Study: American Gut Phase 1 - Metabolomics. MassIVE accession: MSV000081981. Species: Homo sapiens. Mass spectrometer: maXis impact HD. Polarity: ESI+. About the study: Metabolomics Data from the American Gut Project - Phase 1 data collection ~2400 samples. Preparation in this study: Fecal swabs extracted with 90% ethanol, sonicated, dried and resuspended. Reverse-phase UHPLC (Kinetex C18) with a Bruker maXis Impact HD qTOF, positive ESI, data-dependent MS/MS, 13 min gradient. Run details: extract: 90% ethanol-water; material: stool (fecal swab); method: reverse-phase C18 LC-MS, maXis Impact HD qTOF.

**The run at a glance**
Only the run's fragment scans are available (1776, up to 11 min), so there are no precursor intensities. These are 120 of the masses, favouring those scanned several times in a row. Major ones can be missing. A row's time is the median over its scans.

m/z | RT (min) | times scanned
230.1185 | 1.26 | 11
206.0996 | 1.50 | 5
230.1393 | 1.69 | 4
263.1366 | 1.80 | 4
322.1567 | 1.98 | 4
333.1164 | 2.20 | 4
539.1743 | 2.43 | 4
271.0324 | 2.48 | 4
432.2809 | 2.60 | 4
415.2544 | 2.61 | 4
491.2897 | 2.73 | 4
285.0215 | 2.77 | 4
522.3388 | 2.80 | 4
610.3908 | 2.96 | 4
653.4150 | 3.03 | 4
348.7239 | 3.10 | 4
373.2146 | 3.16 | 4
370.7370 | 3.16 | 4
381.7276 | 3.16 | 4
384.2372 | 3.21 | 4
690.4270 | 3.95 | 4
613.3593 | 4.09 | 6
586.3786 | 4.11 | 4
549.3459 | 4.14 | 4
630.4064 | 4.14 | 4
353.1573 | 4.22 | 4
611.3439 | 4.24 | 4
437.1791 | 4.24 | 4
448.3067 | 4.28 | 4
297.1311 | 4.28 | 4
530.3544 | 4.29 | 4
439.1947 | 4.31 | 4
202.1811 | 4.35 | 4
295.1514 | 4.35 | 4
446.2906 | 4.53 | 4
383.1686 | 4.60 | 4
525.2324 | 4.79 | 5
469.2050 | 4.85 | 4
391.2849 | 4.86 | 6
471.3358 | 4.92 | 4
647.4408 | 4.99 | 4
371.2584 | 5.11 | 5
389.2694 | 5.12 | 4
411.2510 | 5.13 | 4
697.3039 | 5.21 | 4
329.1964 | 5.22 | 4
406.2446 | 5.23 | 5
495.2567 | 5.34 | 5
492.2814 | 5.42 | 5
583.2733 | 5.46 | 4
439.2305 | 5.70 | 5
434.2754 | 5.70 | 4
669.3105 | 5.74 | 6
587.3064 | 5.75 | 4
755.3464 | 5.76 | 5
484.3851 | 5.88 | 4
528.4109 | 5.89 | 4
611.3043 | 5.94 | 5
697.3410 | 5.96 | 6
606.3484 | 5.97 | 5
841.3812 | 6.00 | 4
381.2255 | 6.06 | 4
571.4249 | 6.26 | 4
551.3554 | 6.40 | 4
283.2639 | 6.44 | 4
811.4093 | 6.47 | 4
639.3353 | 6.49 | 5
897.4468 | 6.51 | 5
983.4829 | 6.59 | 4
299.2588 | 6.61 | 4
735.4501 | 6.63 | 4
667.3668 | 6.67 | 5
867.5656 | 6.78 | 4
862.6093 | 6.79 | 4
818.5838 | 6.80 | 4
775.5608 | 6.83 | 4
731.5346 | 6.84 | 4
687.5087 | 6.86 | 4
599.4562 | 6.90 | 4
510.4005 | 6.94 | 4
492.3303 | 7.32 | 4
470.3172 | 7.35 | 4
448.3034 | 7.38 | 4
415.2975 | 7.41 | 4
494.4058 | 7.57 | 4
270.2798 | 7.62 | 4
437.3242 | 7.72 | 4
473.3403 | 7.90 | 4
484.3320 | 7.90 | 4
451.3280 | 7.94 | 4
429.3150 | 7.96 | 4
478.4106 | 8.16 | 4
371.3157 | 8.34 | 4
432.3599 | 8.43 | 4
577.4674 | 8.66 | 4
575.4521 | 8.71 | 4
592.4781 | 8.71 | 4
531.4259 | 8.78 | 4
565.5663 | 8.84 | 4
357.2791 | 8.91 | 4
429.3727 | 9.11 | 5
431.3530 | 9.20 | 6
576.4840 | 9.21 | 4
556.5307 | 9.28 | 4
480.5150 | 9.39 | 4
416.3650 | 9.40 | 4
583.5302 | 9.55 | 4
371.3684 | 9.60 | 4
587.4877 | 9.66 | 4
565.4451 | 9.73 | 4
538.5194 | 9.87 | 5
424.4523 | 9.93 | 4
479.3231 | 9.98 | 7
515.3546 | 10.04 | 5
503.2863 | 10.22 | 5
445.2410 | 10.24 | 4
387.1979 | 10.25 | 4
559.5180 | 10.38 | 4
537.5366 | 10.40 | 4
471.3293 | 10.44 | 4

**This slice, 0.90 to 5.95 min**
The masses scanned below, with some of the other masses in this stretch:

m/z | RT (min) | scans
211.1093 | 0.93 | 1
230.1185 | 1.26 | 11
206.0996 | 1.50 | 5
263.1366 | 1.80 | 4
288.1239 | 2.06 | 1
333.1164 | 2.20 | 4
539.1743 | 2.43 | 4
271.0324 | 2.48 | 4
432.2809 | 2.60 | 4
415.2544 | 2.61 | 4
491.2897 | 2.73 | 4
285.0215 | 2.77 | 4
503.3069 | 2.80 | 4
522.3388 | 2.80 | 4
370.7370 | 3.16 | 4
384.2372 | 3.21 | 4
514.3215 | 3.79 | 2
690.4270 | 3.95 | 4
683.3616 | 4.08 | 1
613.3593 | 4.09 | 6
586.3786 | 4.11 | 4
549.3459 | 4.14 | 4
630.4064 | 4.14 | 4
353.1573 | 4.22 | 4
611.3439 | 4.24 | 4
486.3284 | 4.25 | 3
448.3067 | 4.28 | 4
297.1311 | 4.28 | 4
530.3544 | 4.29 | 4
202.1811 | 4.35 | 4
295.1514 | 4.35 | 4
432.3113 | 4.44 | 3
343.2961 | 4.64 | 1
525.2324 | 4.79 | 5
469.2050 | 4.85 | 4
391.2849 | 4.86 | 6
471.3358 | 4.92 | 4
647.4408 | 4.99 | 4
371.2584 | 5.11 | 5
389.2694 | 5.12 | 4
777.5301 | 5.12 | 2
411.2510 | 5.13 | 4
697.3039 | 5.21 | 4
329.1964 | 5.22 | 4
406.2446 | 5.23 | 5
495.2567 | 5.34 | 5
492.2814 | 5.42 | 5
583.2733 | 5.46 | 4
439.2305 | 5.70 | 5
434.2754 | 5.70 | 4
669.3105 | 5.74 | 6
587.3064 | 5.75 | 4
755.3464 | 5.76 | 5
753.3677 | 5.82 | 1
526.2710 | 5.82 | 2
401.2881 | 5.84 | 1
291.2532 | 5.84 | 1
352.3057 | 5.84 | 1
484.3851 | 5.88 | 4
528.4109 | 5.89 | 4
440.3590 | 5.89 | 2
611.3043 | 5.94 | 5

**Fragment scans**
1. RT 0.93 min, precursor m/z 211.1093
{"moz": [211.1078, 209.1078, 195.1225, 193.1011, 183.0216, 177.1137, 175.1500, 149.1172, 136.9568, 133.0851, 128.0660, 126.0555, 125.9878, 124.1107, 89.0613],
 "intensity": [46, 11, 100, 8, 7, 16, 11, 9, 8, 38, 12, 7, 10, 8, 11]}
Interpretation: Low-mass fragments fit 149.1172 C7H17O3+, 126.0555 C6H8NO2+.

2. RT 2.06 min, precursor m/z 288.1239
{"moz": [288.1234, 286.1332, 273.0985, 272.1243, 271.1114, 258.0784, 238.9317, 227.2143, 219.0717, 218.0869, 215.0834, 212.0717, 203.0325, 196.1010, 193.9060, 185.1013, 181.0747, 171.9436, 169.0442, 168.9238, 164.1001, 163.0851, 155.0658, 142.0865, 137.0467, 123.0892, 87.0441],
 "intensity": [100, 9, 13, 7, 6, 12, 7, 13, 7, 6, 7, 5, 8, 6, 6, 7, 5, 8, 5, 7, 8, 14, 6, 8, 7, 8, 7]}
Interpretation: Best ion formula, uncertain: C16H18NO4+. A better scan would help confirm this.

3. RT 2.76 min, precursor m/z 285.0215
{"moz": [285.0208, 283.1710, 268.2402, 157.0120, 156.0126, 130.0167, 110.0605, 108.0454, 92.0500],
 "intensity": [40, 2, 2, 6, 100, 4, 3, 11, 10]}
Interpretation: Sulfachloropyridazine, C10H9ClN4O2S, [M+H]+, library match (level 2). SMILES Nc1ccc(S(=O)(=O)Nc2ccc(Cl)nn2)cc1 Ambiguous: Sulfaclozine (Nc1ccc(S(=O)(=O)Nc2cncc(Cl)n2)cc1) fits too. (Benzenoids / Benzene and substituted derivatives).
Assigned peaks: 285.0208: C10H10ClN4O2S+ (precursor); 130.0167: C4H5ClN3+ (C6H5NO2S lost); 110.0605: C6H8NO+ (C4H2ClN3OS lost); 92.0500: C6H6N+ (C4H4ClN3O2S lost)

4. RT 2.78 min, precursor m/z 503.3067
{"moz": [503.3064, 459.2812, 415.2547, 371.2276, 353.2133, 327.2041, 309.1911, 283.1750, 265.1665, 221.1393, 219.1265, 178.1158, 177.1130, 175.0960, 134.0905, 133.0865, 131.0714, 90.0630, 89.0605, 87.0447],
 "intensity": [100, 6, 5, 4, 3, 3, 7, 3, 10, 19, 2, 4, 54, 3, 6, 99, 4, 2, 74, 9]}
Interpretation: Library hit: undecaethylene glycol; C22H46O12; [M+H]+; OCCOCCOCCOCCOCCOCCOCCOCCOCCOCCOCCO.
Assigned peaks: 503.3064: C22H47O12+ (precursor); 459.2812: C20H43O11+ (C2H4O lost); 283.1750: C12H27O7+; 175.0960: C8H15O4+; 89.0605: C4H9O2+; 87.0447: C4H7O2+

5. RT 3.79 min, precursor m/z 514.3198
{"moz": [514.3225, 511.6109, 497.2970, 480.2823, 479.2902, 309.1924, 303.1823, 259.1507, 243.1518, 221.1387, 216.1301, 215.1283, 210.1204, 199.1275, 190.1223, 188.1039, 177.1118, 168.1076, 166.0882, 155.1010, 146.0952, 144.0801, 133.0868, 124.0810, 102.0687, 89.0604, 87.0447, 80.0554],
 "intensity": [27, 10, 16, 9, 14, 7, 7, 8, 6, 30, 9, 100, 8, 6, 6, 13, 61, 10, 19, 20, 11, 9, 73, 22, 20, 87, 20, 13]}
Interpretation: Ion C23H48NO11+, likely [M+NH4]+ of C23H44O11; structure open.
Possible structures for C23H44O11 [M+NH4]+ (probability): O=C(O)CCCCCCCC(=O)OCCOCCOCCOCCOCCOCCOCCO (in silico) (0.18); not listed (0.82)
Assigned peaks: 514.3225: C23H48NO11+ (precursor); 497.2970: C23H45O11+ (NH3 lost); 480.2823: C22H42NO10+; 221.1387: C10H21O5+; 215.1283: C11H19O4+; 190.1223: C12H16NO+; 89.0604: C4H9O2+; 87.0447: C4H7O2+

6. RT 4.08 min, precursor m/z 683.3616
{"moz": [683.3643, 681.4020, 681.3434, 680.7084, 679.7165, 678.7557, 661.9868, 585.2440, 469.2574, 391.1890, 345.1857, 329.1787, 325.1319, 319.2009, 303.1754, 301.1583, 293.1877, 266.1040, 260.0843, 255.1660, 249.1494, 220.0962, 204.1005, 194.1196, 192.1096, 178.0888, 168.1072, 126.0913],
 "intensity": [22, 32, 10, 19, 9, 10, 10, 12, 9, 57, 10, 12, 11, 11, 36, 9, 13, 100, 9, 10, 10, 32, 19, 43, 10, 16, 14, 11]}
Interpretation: Formula only (level 4): C38H44F2N8O2, [M+H]+.
Assigned peaks: 683.3643: C38H45F2N8O2+ (precursor); 469.2574: C29H33N4O2+; 329.1787: C15H23F2N4O2+; 319.2009: C11H24FN8O2+; 249.1494: C13H18FN4+; 194.1196: C6H14F2N5+; 178.0888: C5H10F2N5+; 126.0913: C7H12NO+

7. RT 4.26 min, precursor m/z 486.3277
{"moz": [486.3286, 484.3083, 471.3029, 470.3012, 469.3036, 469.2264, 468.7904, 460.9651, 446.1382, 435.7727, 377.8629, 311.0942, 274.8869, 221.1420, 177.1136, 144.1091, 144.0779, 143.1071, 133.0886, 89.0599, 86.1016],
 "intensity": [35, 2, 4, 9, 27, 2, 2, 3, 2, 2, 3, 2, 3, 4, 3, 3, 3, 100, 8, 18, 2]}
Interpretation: Ion C22H48NO10+, likely [M+NH4]+ of C22H44O10; structure open.
Possible structures for C22H44O10 [M+NH4]+ (probability): CCCCCC(=O)OCCOCCOCCOCCOCCOCCOCCOCCO (0.45); not listed (0.55)
Assigned peaks: 486.3286: C22H48NO10+ (precursor); 143.1071: C8H15O2+; 89.0599: C4H9O2+

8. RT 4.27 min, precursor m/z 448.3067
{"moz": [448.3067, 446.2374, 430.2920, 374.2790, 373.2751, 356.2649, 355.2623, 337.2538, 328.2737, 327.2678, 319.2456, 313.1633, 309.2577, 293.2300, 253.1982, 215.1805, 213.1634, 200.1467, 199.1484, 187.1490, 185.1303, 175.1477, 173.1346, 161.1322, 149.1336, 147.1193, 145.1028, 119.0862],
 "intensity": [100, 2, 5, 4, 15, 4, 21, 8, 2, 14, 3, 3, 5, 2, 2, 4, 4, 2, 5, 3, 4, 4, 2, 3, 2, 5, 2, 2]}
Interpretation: Best ion formula, uncertain: C26H42NO5+. Likely class: Steroids and steroid derivatives.
Assigned peaks: 448.3067: C26H42NO5+ (precursor); 430.2920: C26H40NO4+ (H2O lost); 373.2751: C24H37O3+ (C2H5NO2 lost); 355.2623: C24H35O2+ (C2H7NO3 lost); 337.2538: C24H33O+; 327.2678: C23H35O+ (C3H7NO4 lost); 319.2456: C17H35O5+ (C9H7N lost); 309.2577: C23H33+ (C3H9NO5 lost); 293.2300: C15H33O5+ (C11H9N lost); 213.1634: C16H21+; 199.1484: C15H19+; 175.1477: C13H19+; 161.1322: C12H17+; 119.0862: C9H11+

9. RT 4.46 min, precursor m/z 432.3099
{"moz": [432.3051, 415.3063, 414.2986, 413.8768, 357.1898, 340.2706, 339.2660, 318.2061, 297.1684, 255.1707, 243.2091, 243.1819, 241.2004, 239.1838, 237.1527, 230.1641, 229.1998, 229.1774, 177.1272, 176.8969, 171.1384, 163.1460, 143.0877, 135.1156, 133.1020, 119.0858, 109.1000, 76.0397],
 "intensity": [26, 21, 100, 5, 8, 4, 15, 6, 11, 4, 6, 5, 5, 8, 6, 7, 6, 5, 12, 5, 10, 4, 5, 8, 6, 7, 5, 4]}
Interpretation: The ion is C26H42NO4+.
Assigned peaks: 432.3051: C26H42NO4+ (precursor); 415.3063: C26H41NO3+•; 414.2986: C26H40NO3+ (H2O lost); 339.2660: C24H35O+ (C2H7NO3 lost); 318.2061: C19H28NO3+ (C7H14O lost); 243.2091: C18H27+ (C8H15NO4 lost); 177.1272: C12H17O+; 171.1384: C10H19O2+; 135.1156: C10H15+; 119.0858: C9H11+; 109.1000: C8H13+; 76.0397: C2H6NO2+

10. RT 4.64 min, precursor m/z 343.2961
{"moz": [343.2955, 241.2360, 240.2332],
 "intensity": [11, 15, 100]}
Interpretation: The ion is C19H39N2O3+. Likely class: Carboxylic acids and derivatives.
Assigned peaks: 343.2955: C19H39N2O3+ (precursor); 240.2332: C15H30NO+ (C4H9NO2 lost)

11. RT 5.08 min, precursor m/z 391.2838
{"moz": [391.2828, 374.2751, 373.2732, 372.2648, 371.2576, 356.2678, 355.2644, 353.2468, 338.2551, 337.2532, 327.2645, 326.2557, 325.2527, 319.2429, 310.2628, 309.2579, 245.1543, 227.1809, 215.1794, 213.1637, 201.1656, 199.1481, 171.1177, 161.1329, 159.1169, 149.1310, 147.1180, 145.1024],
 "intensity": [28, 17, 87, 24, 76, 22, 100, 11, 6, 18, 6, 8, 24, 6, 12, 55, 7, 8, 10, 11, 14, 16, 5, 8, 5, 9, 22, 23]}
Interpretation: Formula C24H38O4, ion [M+H]+. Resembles 12-Ketolithocholic acid (C1CC(C(C)CCC(=O)O)C2(C)C(=O)CC3C(CCC4CC(O)CCC43C)C12) but not peak for peak; possibly an isomer. Belongs to Steroids and steroid derivatives.
Assigned peaks: 391.2828: C24H39O4+ (precursor); 373.2732: C24H37O3+ (H2O lost); 355.2644: C24H35O2+ (2 H2O lost); 337.2532: C24H33O+ (3 H2O lost); 319.2429: C24H31+; 309.2579: C23H33+; 245.1543: C16H21O2+ (C8H18O2 lost); 215.1794: C16H23+ (C8H16O4 lost); 213.1637: C16H21+ (C8H18O4 lost); 199.1481: C15H19+ (C9H20O4 lost); 161.1329: C12H17+; 159.1169: C12H15+

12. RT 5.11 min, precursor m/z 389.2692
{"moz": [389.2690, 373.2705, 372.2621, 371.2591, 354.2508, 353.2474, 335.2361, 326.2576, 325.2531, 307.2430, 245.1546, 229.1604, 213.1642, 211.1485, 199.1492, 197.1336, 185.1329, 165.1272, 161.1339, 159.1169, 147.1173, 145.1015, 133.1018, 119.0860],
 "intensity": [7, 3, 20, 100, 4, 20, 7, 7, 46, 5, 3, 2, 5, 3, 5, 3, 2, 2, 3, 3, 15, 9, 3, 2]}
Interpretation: The ion is C24H37O4+. Likely class: Steroids and steroid derivatives.
Assigned peaks: 389.2690: C24H37O4+ (precursor); 371.2591: C24H35O3+ (H2O lost); 353.2474: C24H33O2+ (2 H2O lost); 335.2361: C24H31O+ (3 H2O lost); 325.2531: C23H33O+ (CH2O2 + H2O lost); 307.2430: C23H31+; 213.1642: C16H21+ (C8H16O4 lost); 147.1173: C11H15+; 145.1015: C11H13+

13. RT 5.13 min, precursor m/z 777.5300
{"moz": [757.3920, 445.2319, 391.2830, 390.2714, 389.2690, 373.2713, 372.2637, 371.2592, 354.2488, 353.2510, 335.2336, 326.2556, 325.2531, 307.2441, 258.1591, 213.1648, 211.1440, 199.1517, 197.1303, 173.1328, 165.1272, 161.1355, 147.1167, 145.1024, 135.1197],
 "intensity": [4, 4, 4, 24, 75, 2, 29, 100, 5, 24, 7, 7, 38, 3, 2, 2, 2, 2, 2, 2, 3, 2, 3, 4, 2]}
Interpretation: The ion is C48H73O8+. Likely class: Steroids and steroid derivatives.
Assigned peaks: 389.2690: C24H37O4+; 371.2592: C24H35O3+; 353.2510: C17H37O7+; 325.2531: C23H33O+

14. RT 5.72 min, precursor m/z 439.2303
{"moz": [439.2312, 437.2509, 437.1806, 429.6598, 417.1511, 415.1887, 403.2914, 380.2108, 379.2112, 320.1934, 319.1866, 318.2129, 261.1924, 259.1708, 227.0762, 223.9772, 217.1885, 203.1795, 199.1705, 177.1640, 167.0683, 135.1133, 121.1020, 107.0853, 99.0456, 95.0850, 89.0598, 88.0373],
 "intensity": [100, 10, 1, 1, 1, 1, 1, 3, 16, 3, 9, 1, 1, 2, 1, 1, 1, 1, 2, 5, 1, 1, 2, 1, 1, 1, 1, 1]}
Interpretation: Ion C21H36NaO8+, likely [M+Na]+ of C21H36O8; structure open. Likely class: Carboxylic acids and derivatives.
Assigned peaks: 439.2312: C21H36NaO8+ (precursor); 379.2112: C21H31O6+; 319.1866: C17H28NaO4+ (C4H8O4 lost); 203.1795: C15H23+; 177.1640: C13H21+; 107.0853: C8H11+; 95.0850: C7H11+; 89.0598: C4H9O2+

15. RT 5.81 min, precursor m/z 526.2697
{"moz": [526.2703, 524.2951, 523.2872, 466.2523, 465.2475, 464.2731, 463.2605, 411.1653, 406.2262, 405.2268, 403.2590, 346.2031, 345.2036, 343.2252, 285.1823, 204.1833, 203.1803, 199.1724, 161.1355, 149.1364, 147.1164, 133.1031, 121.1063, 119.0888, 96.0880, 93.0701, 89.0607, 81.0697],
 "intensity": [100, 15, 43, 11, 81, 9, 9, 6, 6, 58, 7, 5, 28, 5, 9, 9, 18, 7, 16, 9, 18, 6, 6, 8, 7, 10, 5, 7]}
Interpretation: Low-mass fragments fit 147.1164 C11H15+, 93.0701 C7H9+, 81.0697 C6H9+.

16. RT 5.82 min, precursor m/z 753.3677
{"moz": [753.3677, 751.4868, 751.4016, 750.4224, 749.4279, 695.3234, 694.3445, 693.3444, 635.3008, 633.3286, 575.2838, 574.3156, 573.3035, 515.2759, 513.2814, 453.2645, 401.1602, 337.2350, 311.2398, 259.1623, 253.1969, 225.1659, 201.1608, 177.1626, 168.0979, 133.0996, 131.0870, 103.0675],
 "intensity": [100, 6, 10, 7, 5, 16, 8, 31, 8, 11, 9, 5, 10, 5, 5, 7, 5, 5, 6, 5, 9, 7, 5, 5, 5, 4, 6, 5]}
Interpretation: Best ion formula, uncertain: C36H58NaO15+.
Assigned peaks: 753.3677: C36H58NaO15+ (precursor); 693.3444: C34H54NaO13+ (C2H4O2 lost); 635.3008: C31H48NaO12+ (C5H10O3 lost); 633.3286: C34H49O11+; 575.2838: C29H44NaO10+ (C7H14O5 lost); 573.3035: C30H46NaO9+ (C6H12O6 lost); 513.2814: C28H42NaO7+; 401.1602: C22H25O7+; 177.1626: C13H21+

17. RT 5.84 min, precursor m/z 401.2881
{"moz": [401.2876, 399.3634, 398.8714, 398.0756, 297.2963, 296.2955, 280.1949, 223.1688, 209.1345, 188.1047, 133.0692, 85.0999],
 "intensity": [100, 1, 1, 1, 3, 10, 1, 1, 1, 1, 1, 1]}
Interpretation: The ion is C20H42NaO6+. This ion alone may not settle the call.

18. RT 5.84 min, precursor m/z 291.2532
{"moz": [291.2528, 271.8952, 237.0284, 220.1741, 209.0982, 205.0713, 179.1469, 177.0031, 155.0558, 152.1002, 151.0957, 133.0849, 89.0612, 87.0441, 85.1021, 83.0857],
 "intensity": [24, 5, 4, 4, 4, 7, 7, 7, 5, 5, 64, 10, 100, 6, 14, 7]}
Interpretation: The ion is C16H35O4+. A better scan would help confirm this.

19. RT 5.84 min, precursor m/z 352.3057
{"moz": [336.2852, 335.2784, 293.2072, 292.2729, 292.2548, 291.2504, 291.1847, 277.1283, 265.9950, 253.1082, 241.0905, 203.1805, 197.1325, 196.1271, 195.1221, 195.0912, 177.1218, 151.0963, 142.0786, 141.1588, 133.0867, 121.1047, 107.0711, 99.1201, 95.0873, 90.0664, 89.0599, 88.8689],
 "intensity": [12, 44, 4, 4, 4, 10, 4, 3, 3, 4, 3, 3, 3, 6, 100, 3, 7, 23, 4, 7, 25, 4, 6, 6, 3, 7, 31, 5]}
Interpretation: Best ion formula, uncertain: C18H42NO5+. A better scan would help confirm this.
Possible structures for C18H38O5 [M+NH4]+ (probability): 2-[2-[2-(2-decoxyethoxy)ethoxy]ethoxy]ethanol, CCCCCCCCCCOCCOCCOCCOCCO (0.39); not listed (0.61)
Assigned peaks: 335.2784: C18H39O5+ (NH3 lost); 195.1221: C8H19O5+ (C10H23N lost); 151.0963: C6H15O4+

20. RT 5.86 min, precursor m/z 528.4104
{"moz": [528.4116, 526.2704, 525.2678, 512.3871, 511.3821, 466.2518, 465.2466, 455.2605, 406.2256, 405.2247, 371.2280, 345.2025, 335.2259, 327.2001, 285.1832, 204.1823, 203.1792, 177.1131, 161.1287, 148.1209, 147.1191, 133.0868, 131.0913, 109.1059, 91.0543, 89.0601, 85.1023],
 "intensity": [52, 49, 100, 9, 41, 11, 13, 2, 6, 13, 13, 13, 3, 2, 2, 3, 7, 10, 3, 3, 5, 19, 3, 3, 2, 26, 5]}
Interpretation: Best ion formula, uncertain: C26H58NO9+. A better scan would help confirm this. Some main peaks are unassigned, so the spectrum may be mixed.

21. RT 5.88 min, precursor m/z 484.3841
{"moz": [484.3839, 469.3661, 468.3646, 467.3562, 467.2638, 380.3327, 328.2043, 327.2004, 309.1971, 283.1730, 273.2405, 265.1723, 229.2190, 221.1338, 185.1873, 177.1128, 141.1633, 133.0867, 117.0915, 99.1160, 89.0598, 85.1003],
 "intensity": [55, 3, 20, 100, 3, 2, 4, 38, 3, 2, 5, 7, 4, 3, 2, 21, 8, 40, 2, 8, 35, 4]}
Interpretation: [M+NH4]+ of C24H50O8; a weak lead is CCCCCCCCCCOCCOCCOCCOCCOCCOCCOCCO or something close to it. Likely class: Organooxygen compounds.
Assigned peaks: 484.3839: C24H54NO8+ (precursor); 467.3562: C24H51O8+ (NH3 lost); 327.2004: C14H31O8+ (C10H23N lost); 141.1633: C10H21+; 99.1160: C7H15+; 89.0598: C4H9O2+; 85.1003: C6H13+

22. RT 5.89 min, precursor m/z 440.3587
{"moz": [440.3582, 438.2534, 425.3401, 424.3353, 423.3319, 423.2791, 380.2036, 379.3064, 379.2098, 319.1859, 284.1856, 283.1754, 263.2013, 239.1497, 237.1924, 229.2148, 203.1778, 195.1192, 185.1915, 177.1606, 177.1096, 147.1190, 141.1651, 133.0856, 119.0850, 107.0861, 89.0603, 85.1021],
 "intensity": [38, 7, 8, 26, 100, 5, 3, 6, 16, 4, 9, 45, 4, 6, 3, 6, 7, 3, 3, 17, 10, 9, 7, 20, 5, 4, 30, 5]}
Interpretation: [M+NH4]+ of C22H46O7; a weak lead is CCCCCCCCCCOCCOCCOCCOCCOCCOCCO or something close to it. Likely class: Organooxygen compounds.
Assigned peaks: 440.3582: C22H50NO7+ (precursor); 423.3319: C22H47O7+ (NH3 lost); 379.3064: C20H43O6+ (C2H7NO lost); 283.1754: C12H27O7+ (C10H23N lost); 239.1497: C10H23O6+; 229.2148: C14H29O2+; 203.1778: C15H23+; 119.0850: C9H11+; 107.0861: C8H11+; 89.0603: C4H9O2+

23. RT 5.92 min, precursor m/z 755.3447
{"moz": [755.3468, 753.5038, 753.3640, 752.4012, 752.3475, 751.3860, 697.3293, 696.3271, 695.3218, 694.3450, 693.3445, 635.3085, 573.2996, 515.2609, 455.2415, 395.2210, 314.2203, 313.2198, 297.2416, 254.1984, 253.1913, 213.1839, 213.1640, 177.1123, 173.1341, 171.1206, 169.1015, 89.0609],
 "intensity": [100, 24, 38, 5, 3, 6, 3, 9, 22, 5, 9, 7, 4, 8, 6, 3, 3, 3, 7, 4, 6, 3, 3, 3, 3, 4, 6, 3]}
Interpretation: Mass differences fit C2H4O2 to 695.3218. Low-mass fragments fit 169.1015 C13H13+.

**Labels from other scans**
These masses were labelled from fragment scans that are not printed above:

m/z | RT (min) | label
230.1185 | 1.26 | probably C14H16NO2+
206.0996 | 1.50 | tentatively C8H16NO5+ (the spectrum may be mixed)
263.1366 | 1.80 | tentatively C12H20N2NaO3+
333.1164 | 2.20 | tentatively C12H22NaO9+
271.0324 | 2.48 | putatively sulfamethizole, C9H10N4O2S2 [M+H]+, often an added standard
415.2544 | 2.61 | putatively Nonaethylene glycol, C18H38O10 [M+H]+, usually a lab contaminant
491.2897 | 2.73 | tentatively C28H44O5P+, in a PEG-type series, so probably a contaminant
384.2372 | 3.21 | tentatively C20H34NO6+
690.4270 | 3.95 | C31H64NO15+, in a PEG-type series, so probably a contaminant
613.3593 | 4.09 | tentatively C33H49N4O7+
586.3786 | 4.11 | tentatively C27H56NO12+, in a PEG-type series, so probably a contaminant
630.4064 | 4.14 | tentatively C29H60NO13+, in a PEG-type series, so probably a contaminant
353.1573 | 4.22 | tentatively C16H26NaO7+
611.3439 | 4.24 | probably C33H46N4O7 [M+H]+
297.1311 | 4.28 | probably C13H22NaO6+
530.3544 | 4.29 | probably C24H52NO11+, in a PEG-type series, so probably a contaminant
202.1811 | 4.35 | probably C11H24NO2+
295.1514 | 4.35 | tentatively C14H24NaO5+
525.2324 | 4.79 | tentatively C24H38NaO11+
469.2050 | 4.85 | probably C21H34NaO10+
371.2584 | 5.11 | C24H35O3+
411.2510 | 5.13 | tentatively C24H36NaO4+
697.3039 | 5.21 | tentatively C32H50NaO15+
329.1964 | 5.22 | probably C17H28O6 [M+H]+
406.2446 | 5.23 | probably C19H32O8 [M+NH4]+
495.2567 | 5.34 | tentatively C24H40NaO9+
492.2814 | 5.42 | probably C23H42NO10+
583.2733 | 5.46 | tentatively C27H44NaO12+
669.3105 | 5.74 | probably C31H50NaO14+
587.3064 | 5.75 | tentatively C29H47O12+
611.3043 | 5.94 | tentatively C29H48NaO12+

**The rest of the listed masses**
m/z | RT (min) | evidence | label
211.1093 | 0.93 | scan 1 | unknown
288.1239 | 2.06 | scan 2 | tentatively C16H18NO4+
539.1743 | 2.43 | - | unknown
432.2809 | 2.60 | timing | probably [M+NH4]+ of the molecule that gives 415.2544 (putatively Nonaethylene glycol), usually a lab contaminant
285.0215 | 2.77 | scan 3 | putatively Sulfachloropyridazine or an isomer, C10H9ClN4O2S [M+H]+, often an added standard
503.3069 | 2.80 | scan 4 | putatively undecaethylene glycol, C22H46O12 [M+H]+, usually a lab contaminant
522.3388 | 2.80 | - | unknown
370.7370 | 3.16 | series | probably an ethoxylated polymer, in a series 44.026 Da apart in neutral mass
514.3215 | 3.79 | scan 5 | probably C23H44O11 [M+NH4]+
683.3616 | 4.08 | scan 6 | probably C38H44F2N8O2 [M+H]+
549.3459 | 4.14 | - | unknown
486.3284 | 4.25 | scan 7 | probably C22H44O10 [M+NH4]+, in a PEG-type series, so probably a contaminant
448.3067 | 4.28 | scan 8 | tentatively C26H42NO5+
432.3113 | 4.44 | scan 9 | C26H42NO4+
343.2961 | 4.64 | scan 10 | C19H39N2O3+
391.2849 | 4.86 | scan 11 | tentatively 12-Ketolithocholic acid or an isomer, C24H38O4 [M+H]+
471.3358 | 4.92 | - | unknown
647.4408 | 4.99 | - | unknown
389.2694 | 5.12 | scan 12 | C24H37O4+
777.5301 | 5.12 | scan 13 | C48H73O8+
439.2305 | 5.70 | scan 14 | probably C21H36O8 [M+Na]+
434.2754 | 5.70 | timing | probably [M+NH4]+ of the molecule that gives 439.2305 (C21H36O8)
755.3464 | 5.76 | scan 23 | unknown
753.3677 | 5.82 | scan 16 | tentatively C36H58NaO15+
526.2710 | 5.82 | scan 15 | unknown
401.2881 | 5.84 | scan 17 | probably C20H42NaO6+
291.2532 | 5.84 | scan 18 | probably C16H35O4+
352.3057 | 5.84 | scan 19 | tentatively C18H42NO5+
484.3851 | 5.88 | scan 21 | tentatively CCCCCCCCCCOCCOCCOCCOCCOCCOCCOCCO or an isomer, C24H50O8 [M+NH4]+, usually a lab contaminant
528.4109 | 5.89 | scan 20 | tentatively C26H58NO9+ (the spectrum may be mixed)
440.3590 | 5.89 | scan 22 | tentatively CCCCCCCCCCOCCOCCOCCOCCOCCOCCO or an isomer, C22H46O7 [M+NH4]+, usually a lab contaminant

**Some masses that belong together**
- At 2.61 min, 2 masses probably come from one molecule, putatively Nonaethylene glycol (C18H38O10), usually a lab contaminant: 415.2544 [M+H]+ and 432.2809 [M+NH4]+.
- At 5.70 min, 2 masses probably come from one molecule, C21H36O8: 439.2305 [M+Na]+ and 434.2754 [M+NH4]+.